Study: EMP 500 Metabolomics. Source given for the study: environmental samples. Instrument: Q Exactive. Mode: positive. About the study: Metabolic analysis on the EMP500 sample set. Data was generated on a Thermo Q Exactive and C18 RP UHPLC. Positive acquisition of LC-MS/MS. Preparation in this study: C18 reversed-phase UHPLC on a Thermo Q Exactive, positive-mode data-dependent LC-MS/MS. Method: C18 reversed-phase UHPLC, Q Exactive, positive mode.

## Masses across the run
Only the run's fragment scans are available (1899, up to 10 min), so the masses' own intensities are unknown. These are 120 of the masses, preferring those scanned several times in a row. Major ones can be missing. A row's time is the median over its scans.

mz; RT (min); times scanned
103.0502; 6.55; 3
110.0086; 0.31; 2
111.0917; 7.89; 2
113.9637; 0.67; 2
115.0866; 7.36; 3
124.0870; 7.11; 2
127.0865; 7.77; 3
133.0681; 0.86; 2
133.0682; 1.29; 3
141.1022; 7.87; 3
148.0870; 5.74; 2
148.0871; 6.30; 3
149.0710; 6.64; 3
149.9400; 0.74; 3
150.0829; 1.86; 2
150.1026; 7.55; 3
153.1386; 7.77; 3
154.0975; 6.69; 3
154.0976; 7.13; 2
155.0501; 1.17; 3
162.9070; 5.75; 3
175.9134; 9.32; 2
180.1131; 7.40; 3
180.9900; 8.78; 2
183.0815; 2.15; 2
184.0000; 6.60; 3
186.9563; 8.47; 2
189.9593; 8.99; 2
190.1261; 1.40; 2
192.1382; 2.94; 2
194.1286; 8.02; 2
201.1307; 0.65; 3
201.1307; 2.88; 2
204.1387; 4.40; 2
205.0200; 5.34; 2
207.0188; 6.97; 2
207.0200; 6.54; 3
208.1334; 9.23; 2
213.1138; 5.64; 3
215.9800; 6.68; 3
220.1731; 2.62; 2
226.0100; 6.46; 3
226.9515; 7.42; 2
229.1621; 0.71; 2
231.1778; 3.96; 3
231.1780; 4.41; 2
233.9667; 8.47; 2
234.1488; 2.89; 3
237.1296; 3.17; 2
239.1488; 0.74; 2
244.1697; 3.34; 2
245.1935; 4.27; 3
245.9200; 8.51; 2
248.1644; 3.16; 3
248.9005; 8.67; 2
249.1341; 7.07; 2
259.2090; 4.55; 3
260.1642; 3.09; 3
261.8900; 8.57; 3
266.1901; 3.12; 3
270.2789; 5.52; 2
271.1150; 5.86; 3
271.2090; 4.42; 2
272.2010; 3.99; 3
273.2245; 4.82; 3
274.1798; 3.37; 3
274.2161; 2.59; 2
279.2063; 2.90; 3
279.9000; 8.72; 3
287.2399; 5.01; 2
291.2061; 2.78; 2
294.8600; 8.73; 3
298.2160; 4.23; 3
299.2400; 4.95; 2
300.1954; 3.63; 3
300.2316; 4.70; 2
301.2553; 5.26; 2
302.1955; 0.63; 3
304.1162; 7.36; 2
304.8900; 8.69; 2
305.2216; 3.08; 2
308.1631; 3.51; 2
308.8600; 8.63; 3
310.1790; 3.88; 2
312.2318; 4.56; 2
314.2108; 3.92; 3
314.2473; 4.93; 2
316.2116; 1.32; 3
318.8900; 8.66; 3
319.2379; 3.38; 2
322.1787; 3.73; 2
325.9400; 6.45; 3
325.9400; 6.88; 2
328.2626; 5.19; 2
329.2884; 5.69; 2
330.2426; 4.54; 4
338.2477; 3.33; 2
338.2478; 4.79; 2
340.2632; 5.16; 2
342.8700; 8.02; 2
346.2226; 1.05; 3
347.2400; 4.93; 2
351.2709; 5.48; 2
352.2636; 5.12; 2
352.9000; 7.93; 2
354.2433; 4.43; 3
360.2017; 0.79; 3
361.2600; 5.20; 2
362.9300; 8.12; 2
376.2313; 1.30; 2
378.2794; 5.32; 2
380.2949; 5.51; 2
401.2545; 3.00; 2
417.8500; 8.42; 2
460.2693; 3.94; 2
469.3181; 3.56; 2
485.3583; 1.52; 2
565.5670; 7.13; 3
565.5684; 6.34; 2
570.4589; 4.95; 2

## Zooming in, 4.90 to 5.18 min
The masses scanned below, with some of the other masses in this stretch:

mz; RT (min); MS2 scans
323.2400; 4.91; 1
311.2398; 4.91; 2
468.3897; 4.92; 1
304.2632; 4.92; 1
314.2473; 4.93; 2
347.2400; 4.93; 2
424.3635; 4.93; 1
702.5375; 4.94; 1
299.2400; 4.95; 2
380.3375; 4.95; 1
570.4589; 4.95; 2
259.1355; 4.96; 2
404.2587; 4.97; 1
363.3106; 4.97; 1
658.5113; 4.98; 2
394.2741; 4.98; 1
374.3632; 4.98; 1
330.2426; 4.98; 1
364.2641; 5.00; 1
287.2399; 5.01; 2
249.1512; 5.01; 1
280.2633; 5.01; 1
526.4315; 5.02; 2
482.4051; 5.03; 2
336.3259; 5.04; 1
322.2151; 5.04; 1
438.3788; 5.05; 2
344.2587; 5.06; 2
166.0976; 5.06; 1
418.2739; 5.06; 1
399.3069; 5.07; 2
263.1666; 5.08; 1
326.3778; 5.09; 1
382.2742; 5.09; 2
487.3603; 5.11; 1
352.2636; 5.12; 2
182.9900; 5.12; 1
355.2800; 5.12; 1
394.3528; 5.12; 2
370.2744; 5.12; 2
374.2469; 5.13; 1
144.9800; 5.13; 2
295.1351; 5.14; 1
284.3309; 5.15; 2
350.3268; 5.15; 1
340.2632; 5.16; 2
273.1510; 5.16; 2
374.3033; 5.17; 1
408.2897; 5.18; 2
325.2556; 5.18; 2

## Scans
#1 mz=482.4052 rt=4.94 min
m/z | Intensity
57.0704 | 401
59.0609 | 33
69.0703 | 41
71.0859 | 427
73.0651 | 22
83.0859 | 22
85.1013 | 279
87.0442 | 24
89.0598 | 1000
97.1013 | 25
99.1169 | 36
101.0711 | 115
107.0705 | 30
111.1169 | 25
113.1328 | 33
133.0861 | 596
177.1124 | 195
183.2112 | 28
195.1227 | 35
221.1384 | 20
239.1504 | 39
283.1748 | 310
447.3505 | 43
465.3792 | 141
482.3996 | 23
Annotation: Likely formula C25H52O7 ([M+NH4]+, ion C25H56NO7+). Likely class: Organooxygen compounds.
Annotated peaks: m/z 465.3792 C25H53O7+; m/z 283.1748 C12H27O7+; m/z 85.1013 C6H13+; m/z 71.0859 C5H11+; m/z 69.0703 C5H9+; m/z 57.0704 C4H9+

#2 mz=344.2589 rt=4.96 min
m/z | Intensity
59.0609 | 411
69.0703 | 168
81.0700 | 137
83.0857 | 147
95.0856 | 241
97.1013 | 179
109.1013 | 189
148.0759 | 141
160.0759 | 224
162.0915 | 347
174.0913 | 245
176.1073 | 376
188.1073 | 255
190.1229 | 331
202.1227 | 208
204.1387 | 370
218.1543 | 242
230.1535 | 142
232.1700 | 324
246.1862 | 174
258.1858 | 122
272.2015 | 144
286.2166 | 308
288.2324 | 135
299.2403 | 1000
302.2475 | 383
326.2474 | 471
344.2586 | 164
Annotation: Likely formula C22H33NO2 ([M+H]+, ion C22H34NO2+).
Annotated peaks: m/z 344.2586 C22H34NO2+ (precursor); m/z 326.2474 C22H32NO+; m/z 302.2475 C20H32NO+; m/z 288.2324 C19H30NO+; m/z 286.2166 C19H28NO+; m/z 272.2015 C18H26NO+; m/z 258.1858 C17H24NO+; m/z 246.1862 C16H24NO+; m/z 232.1700 C15H22NO+; m/z 230.1535 C15H20NO+; m/z 218.1543 C14H20NO+; m/z 204.1387 C13H18NO+; m/z 202.1227 C13H16NO+; m/z 190.1229 C12H16NO+; m/z 188.1073 C12H14NO+; m/z 176.1073 C11H14NO+; m/z 174.0913 C11H12NO+; m/z 162.0915 C10H12NO+; m/z 160.0759 C10H10NO+; m/z 148.0759 C9H10NO+; m/z 109.1013 C8H13+; m/z 97.1013 C7H13+; m/z 95.0856 C7H11+; m/z 83.0857 C6H11+; m/z 81.0700 C6H9+; m/z 69.0703 C5H9+

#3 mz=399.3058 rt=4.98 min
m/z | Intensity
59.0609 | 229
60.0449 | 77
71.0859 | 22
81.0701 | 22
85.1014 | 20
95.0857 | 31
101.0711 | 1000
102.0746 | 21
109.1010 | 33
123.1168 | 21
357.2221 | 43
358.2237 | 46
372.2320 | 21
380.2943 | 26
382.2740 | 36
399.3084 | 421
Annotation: Ion formula probably C21H44NaO5+. This ion alone may not settle the call. Much of the strong signal is not assigned to this ion.

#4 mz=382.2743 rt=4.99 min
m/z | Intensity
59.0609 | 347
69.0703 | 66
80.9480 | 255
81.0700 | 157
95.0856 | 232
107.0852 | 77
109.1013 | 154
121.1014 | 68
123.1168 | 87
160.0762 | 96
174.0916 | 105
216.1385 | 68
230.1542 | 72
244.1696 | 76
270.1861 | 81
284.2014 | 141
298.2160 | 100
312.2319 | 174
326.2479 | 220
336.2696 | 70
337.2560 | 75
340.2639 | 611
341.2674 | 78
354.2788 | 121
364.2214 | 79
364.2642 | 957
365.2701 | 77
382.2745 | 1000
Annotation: Likely formula C25H35NO2 ([M+H]+, ion C25H36NO2+).
Annotated peaks: m/z 382.2745 C25H36NO2+ (precursor); m/z 364.2642 C25H34NO+; m/z 354.2788 C24H36NO+; m/z 340.2639 C23H34NO+; m/z 336.2696 C24H34N+; m/z 326.2479 C22H32NO+; m/z 312.2319 C21H30NO+; m/z 298.2160 C20H28NO+; m/z 284.2014 C19H26NO+; m/z 270.1861 C18H24NO+; m/z 244.1696 C16H22NO+; m/z 230.1542 C15H20NO+; m/z 216.1385 C14H18NO+; m/z 174.0916 C11H12NO+; m/z 160.0762 C10H10NO+; m/z 123.1168 C9H15+; m/z 121.1014 C9H13+; m/z 109.1013 C8H13+; m/z 107.0852 C8H11+; m/z 95.0856 C7H11+; m/z 81.0700 C6H9+; m/z 69.0703 C5H9+

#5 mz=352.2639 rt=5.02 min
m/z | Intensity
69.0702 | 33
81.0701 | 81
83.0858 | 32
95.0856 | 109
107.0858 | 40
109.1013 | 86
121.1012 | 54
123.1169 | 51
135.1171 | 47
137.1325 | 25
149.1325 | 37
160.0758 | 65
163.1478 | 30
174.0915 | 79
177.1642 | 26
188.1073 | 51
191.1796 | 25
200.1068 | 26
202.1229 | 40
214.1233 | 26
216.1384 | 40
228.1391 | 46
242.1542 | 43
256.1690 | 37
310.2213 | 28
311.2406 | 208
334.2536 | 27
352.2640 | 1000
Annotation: Ion formula probably C24H34NO+.
Annotated peaks: m/z 352.2640 C24H34NO+ (precursor); m/z 334.2536 C24H32N+; m/z 256.1690 C17H22NO+; m/z 242.1542 C16H20NO+; m/z 228.1391 C15H18NO+; m/z 216.1384 C14H18NO+; m/z 214.1233 C14H16NO+; m/z 202.1229 C13H16NO+; m/z 200.1068 C13H14NO+; m/z 191.1796 C14H23+; m/z 188.1073 C12H14NO+; m/z 177.1642 C13H21+; m/z 174.0915 C11H12NO+; m/z 163.1478 C12H19+; m/z 160.0758 C10H10NO+; m/z 149.1325 C11H17+; m/z 137.1325 C10H17+; m/z 135.1171 C10H15+; m/z 123.1169 C9H15+; m/z 121.1012 C9H13+; m/z 109.1013 C8H13+; m/z 107.0858 C8H11+; m/z 95.0856 C7H11+; m/z 83.0858 C6H11+; m/z 81.0701 C6H9+; m/z 69.0702 C5H9+

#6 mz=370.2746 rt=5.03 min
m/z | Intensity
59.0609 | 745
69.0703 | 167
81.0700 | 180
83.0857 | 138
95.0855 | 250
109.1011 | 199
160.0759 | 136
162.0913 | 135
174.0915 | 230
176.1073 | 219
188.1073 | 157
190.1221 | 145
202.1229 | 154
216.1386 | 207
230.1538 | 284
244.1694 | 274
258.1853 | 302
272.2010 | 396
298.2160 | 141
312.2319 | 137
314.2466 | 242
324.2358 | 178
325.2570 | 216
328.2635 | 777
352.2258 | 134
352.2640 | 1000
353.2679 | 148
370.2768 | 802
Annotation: Ion formula probably C24H36NO2+.
Annotated peaks: m/z 370.2768 C24H36NO2+ (precursor); m/z 352.2640 C24H34NO+; m/z 328.2635 C22H34NO+; m/z 314.2466 C21H32NO+; m/z 312.2319 C21H30NO+; m/z 298.2160 C20H28NO+; m/z 272.2010 C18H26NO+; m/z 258.1853 C17H24NO+; m/z 244.1694 C16H22NO+; m/z 230.1538 C15H20NO+; m/z 216.1386 C14H18NO+; m/z 202.1229 C13H16NO+; m/z 190.1221 C12H16NO+; m/z 188.1073 C12H14NO+; m/z 176.1073 C11H14NO+; m/z 174.0915 C11H12NO+; m/z 162.0913 C10H12NO+; m/z 160.0759 C10H10NO+; m/z 109.1011 C8H13+; m/z 95.0855 C7H11+; m/z 83.0857 C6H11+; m/z 81.0700 C6H9+; m/z 69.0703 C5H9+

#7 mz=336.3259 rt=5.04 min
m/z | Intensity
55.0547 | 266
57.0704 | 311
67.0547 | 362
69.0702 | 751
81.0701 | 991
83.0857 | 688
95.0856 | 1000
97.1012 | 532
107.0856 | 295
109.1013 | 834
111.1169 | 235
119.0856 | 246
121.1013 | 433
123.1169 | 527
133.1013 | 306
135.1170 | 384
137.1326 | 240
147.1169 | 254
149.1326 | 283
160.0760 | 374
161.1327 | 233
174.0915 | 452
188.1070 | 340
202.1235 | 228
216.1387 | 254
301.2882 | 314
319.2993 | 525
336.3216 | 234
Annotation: The ion is C22H42NO+.
Annotated peaks: m/z 319.2993 C22H39O+; m/z 301.2882 C22H37+; m/z 161.1327 C12H17+; m/z 149.1326 C11H17+; m/z 147.1169 C11H15+; m/z 137.1326 C10H17+; m/z 135.1170 C10H15+; m/z 133.1013 C10H13+; m/z 123.1169 C9H15+; m/z 121.1013 C9H13+; m/z 119.0856 C9H11+; m/z 111.1169 C8H15+; m/z 109.1013 C8H13+; m/z 107.0856 C8H11+; m/z 97.1012 C7H13+; m/z 95.0856 C7H11+; m/z 83.0857 C6H11+; m/z 81.0701 C6H9+; m/z 69.0702 C5H9+; m/z 67.0547 C5H7+; m/z 57.0704 C4H9+; m/z 55.0547 C4H7+

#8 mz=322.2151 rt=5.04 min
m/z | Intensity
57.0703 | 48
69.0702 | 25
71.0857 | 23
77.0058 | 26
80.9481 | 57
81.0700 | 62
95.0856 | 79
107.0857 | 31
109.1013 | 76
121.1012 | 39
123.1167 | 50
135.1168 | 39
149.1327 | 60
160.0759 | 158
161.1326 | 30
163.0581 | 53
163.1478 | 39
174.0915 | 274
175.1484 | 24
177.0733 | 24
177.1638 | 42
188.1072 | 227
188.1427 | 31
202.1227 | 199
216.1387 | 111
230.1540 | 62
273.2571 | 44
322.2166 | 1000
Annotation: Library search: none. Ranked ion formulas (unconfirmed): C22H28NO+, score 0.34. Low-mass fragments fit 161.1326 C12H17+, 149.1327 C11H17+, 135.1168 C10H15+, 123.1167 C9H15+, 121.1012 C9H13+, 109.1013 C8H13+, 107.0857 C8H11+, 95.0856 C7H11+, 81.0700 C6H9+, 71.0857 C5H11+, 69.0702 C5H9+, 57.0703 C4H9+.

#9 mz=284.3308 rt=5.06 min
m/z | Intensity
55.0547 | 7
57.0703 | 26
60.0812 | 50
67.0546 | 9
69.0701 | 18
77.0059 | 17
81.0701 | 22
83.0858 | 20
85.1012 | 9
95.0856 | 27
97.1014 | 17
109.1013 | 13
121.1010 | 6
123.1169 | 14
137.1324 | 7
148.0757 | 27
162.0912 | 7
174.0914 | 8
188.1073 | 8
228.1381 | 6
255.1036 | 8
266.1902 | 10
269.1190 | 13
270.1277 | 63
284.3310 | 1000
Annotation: The ion is C19H42N+. A better scan would help confirm this.

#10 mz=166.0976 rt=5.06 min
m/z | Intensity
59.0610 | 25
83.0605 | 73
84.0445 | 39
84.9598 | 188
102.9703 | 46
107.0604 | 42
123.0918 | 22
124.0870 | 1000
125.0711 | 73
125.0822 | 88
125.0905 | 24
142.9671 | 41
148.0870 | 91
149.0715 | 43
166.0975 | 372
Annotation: Likely formula C8H11N3O ([M+H]+, ion C8H12N3O+).
Annotated peaks: m/z 166.0975 C8H12N3O+ (precursor); m/z 149.0715 C8H9N2O+; m/z 148.0870 C8H10N3+; m/z 125.0711 C6H9N2O+; m/z 124.0870 C6H10N3+; m/z 107.0604 C6H7N2+; m/z 83.0605 C4H7N2+
Possible structures for C8H11N3O [M+H]+ (probability): 0.09 N-(2,5-dimethylpyrimidin-4-yl)acetamide, CC(=O)Nc1nc(C)ncc1C (in silico); 0.04 CC(=O)Nc1cnc(C)nc1C (in silico); 0.04 CC(=O)Nc1nc(C)cnc1C (in silico); 0.83 other

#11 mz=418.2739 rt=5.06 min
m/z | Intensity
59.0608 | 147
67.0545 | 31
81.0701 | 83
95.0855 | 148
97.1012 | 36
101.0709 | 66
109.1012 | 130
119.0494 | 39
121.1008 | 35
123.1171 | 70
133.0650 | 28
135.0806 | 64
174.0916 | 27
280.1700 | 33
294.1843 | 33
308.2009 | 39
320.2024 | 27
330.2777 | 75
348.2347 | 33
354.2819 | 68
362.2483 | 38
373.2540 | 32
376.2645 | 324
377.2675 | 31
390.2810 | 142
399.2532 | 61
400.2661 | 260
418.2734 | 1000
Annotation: Formula only (level 4): ion C28H36NO2+; adduct uncertain.
Annotated peaks: m/z 418.2734 C28H36NO2+ (precursor); m/z 400.2661 C28H34NO+; m/z 399.2532 C28H33NO+•; m/z 390.2810 C27H36NO+; m/z 376.2645 C26H34NO+; m/z 373.2540 C27H33O+; m/z 362.2483 C25H32NO+; m/z 348.2347 C24H30NO+; m/z 320.2024 C22H26NO+; m/z 308.2009 C21H26NO+; m/z 294.1843 C20H24NO+; m/z 280.1700 C19H22NO+; m/z 174.0916 C11H12NO+; m/z 135.0806 C9H11O+; m/z 133.0650 C9H9O+; m/z 123.1171 C9H15+; m/z 121.1008 C9H13+; m/z 119.0494 C8H7O+; m/z 109.1012 C8H13+; m/z 97.1012 C7H13+; m/z 95.0855 C7H11+; m/z 81.0701 C6H9+; m/z 67.0545 C5H7+

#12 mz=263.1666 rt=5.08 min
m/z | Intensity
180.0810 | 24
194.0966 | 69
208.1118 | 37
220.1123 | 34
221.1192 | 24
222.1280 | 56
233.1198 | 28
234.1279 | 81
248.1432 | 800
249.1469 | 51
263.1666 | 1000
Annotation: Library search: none. Ranked ion formulas (unconfirmed): C13H27O3S+, score 0.47.

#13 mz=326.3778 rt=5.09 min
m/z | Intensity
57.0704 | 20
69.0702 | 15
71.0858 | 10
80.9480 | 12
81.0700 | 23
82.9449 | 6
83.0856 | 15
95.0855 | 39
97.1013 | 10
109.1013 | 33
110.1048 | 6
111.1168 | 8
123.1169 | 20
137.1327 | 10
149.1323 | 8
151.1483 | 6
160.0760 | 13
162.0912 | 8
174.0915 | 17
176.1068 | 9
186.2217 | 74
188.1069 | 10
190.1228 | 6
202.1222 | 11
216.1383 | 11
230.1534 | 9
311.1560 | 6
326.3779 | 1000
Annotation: Ion formula probably C22H48N+.

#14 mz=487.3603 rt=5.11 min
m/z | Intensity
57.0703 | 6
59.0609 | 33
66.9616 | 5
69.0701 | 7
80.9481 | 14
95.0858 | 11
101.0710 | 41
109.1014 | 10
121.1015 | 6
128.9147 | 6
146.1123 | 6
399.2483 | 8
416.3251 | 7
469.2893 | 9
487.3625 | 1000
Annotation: Comes out with scan 1, and together they fit one molecule, C25H52O7, as [M+NH4]+ there and [M+Na]+ here. So this ion is probably C25H52NaO7+.

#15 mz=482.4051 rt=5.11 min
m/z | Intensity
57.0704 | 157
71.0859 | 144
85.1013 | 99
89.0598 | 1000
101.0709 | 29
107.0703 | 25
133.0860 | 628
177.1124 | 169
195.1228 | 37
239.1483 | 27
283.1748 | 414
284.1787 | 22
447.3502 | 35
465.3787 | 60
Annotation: Likely formula C25H52O7 ([M+NH4]+, ion C25H56NO7+). Likely class: Organooxygen compounds.
Annotated peaks: m/z 465.3787 C25H53O7+; m/z 283.1748 C12H27O7+; m/z 85.1013 C6H13+; m/z 71.0859 C5H11+; m/z 57.0704 C4H9+
Possible structures for C25H52O7 [M+NH4]+ (probability): 0.27 CCCCCCCCCCCCCOCCOCCOCCOCCOCCOCCO; 0.08 CCCCCCCCCCCC(C)OCCOCCOCCOCCOCCOCCO (in silico); 0.65 other

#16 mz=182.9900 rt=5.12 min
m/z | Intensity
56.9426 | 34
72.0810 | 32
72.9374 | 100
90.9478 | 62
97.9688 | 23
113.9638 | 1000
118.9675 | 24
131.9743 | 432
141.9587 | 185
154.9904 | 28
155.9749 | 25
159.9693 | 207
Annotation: Likely inorganic or metal-containing ion.

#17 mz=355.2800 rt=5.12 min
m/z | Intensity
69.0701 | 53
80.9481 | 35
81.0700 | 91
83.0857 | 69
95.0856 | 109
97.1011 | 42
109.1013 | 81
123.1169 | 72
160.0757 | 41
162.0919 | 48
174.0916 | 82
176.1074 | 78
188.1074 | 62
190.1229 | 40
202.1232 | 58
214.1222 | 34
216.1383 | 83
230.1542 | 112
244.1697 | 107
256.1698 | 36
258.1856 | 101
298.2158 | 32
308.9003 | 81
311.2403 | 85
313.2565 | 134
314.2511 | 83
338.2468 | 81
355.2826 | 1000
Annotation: Ion formula probably C19H40NaO4+. A better scan would help confirm this.

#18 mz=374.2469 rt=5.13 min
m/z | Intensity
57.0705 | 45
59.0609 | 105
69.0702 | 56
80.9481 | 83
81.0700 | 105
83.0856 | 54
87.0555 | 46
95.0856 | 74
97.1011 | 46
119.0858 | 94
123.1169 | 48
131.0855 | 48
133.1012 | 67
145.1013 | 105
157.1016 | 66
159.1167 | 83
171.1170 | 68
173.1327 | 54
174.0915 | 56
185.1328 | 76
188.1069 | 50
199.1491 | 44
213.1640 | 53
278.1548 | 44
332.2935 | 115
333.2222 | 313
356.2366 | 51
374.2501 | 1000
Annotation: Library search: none. No confident formula. Mass differences fit H2O to 356.2366. Low-mass fragments fit 173.1327 C13H17+, 171.1170 C13H15+, 159.1167 C12H15+, 157.1016 C12H13+, 145.1013 C11H13+, 133.1012 C10H13+, 131.0855 C10H11+, 123.1169 C9H15+, 119.0858 C9H11+, 97.1011 C7H13+, 95.0856 C7H11+, 87.0555 C3H7N2O+, 83.0856 C6H11+, 81.0700 C6H9+, 69.0702 C5H9+, 59.0609 C2H7N2+, 57.0705 C4H9+.

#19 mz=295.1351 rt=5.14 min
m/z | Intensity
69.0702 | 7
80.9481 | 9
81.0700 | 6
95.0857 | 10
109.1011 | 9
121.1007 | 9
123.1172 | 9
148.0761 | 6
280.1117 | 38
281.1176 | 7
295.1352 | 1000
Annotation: The ion is C19H19O3+. A better scan would help confirm this.
Annotated peaks: m/z 295.1352 C19H19O3+ (precursor); m/z 280.1117 C18H16O3+•; m/z 121.1007 C9H13+; m/z 109.1011 C8H13+; m/z 95.0857 C7H11+; m/z 81.0700 C6H9+; m/z 69.0702 C5H9+

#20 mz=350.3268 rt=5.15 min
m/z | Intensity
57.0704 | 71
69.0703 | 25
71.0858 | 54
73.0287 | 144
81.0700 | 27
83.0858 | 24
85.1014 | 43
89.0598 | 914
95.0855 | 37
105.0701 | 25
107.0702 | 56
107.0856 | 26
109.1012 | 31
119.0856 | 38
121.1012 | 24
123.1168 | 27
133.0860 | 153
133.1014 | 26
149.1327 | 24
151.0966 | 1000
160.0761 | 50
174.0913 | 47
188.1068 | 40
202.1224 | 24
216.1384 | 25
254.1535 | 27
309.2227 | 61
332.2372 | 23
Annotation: Likely formula C19H40O4 ([M+NH4]+, ion C19H44NO4+). Likely class: Organooxygen compounds.
Annotated peaks: m/z 151.0966 C6H15O4+; m/z 107.0702 C4H11O3+; m/z 85.1014 C6H13+; m/z 73.0287 C3H5O2+; m/z 71.0858 C5H11+; m/z 57.0704 C4H9+
Possible structures for C19H40O4 [M+NH4]+ (probability): 0.50 2-[2-(2-tridecoxyethoxy)ethoxy]ethanol, CCCCCCCCCCCCCOCCOCCOCCO; 0.09 2-[2-(2-tridecan-2-yloxyethoxy)ethoxy]ethanol, CCCCCCCCCCCC(C)OCCOCCOCCO; 0.41 other

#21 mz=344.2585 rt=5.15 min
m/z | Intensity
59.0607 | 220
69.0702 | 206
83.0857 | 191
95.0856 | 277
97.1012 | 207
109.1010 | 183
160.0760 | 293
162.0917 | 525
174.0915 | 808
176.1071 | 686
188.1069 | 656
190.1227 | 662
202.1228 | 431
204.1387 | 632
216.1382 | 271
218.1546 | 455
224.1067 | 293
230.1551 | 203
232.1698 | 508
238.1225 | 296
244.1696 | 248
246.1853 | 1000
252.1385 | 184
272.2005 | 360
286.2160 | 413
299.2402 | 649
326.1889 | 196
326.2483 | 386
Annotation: The ion is C22H34NO2+.
Annotated peaks: m/z 326.2483 C22H32NO+; m/z 286.2160 C19H28NO+; m/z 272.2005 C18H26NO+; m/z 246.1853 C16H24NO+; m/z 244.1696 C16H22NO+; m/z 232.1698 C15H22NO+; m/z 230.1551 C15H20NO+; m/z 218.1546 C14H20NO+; m/z 216.1382 C14H18NO+; m/z 204.1387 C13H18NO+; m/z 202.1228 C13H16NO+; m/z 190.1227 C12H16NO+; m/z 188.1069 C12H14NO+; m/z 176.1071 C11H14NO+; m/z 174.0915 C11H12NO+; m/z 162.0917 C10H12NO+; m/z 160.0760 C10H10NO+; m/z 109.1010 C8H13+; m/z 97.1012 C7H13+; m/z 95.0856 C7H11+; m/z 83.0857 C6H11+; m/z 69.0702 C5H9+

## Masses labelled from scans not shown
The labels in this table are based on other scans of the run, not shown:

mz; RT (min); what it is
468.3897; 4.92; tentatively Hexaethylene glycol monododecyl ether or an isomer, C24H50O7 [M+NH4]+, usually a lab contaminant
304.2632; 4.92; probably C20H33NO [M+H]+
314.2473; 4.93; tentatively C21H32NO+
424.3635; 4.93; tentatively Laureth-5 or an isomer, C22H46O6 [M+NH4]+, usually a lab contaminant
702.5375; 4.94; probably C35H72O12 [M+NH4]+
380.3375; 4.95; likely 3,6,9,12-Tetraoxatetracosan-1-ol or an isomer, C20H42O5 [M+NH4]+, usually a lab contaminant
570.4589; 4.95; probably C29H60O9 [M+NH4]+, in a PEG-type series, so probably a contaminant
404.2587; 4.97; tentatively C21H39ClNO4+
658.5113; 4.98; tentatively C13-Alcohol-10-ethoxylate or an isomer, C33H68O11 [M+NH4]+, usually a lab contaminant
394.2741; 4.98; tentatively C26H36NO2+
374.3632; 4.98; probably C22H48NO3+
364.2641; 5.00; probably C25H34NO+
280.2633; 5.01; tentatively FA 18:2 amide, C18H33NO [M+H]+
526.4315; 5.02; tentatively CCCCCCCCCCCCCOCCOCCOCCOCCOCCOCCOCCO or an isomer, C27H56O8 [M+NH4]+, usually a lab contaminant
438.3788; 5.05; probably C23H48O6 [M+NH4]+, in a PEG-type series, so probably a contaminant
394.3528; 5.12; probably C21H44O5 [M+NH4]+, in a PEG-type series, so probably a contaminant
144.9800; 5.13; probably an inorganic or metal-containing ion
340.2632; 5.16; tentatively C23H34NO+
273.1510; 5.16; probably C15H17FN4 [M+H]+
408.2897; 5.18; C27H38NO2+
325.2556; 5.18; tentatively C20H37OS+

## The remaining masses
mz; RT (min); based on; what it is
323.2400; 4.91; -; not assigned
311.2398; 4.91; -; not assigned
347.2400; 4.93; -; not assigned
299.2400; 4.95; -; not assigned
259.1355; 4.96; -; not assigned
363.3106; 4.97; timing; probably [M+H]+ of the molecule that gives 380.3375 (likely 3,6,9,12-Tetraoxatetracosan-1-ol or an isomer), usually a lab contaminant
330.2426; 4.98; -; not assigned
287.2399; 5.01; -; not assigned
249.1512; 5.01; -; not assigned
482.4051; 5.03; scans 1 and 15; probably C25H52O7 [M+NH4]+, in a PEG-type series, so probably a contaminant
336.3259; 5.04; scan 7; C22H42NO+
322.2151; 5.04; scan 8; not assigned
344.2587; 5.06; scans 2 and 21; probably C22H33NO2 [M+H]+
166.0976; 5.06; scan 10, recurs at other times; probably C8H11N3O [M+H]+ (perhaps background, or a peak's tail)
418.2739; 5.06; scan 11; C28H36NO2+
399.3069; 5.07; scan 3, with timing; probably [M+Na]+ of the molecule that gives 394.3528 (C21H44O5), in a PEG-type series, so probably a contaminant
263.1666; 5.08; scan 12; not assigned
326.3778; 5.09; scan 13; tentatively C22H48N+
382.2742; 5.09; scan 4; probably C25H35NO2 [M+H]+
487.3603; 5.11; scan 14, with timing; probably [M+Na]+ of the molecule that gives 482.4051 (C25H52O7), in a PEG-type series, so probably a contaminant
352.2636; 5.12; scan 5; tentatively C24H34NO+
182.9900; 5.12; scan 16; probably an inorganic or metal-containing ion
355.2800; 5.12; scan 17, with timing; probably [M+Na]+ of the molecule that gives 350.3268 (C19H40O4), in a PEG-type series, so probably a contaminant
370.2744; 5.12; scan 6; tentatively C24H36NO2+
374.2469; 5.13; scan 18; not assigned
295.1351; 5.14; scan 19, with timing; probably C19H19O3+, though it may just be [M+Na]+ of the molecule that gives 273.1510 (C15H17FN4)
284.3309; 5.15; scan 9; probably C19H42N+
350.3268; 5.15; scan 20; probably C19H40O4 [M+NH4]+, in a PEG-type series, so probably a contaminant
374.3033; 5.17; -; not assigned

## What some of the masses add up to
- At 4.95 min, 2 masses probably come from one molecule, likely 3,6,9,12-Tetraoxatetracosan-1-ol or an isomer (C20H42O5), usually a lab contaminant: 380.3375 [M+NH4]+ and 363.3106 [M+H]+.
- At 5.03 min, 2 masses probably come from one molecule, C25H52O7, in a PEG-type series, so probably a contaminant: 482.4051 [M+NH4]+ and 487.3603 [M+Na]+.
- At 5.12 min, 2 masses probably come from one molecule, C21H44O5, in a PEG-type series, so probably a contaminant: 394.3528 [M+NH4]+ and 399.3069 [M+Na]+.
- At 5.15 min, 2 masses probably come from one molecule, C19H40O4, in a PEG-type series, so probably a contaminant: 350.3268 [M+NH4]+ and 355.2800 [M+Na]+.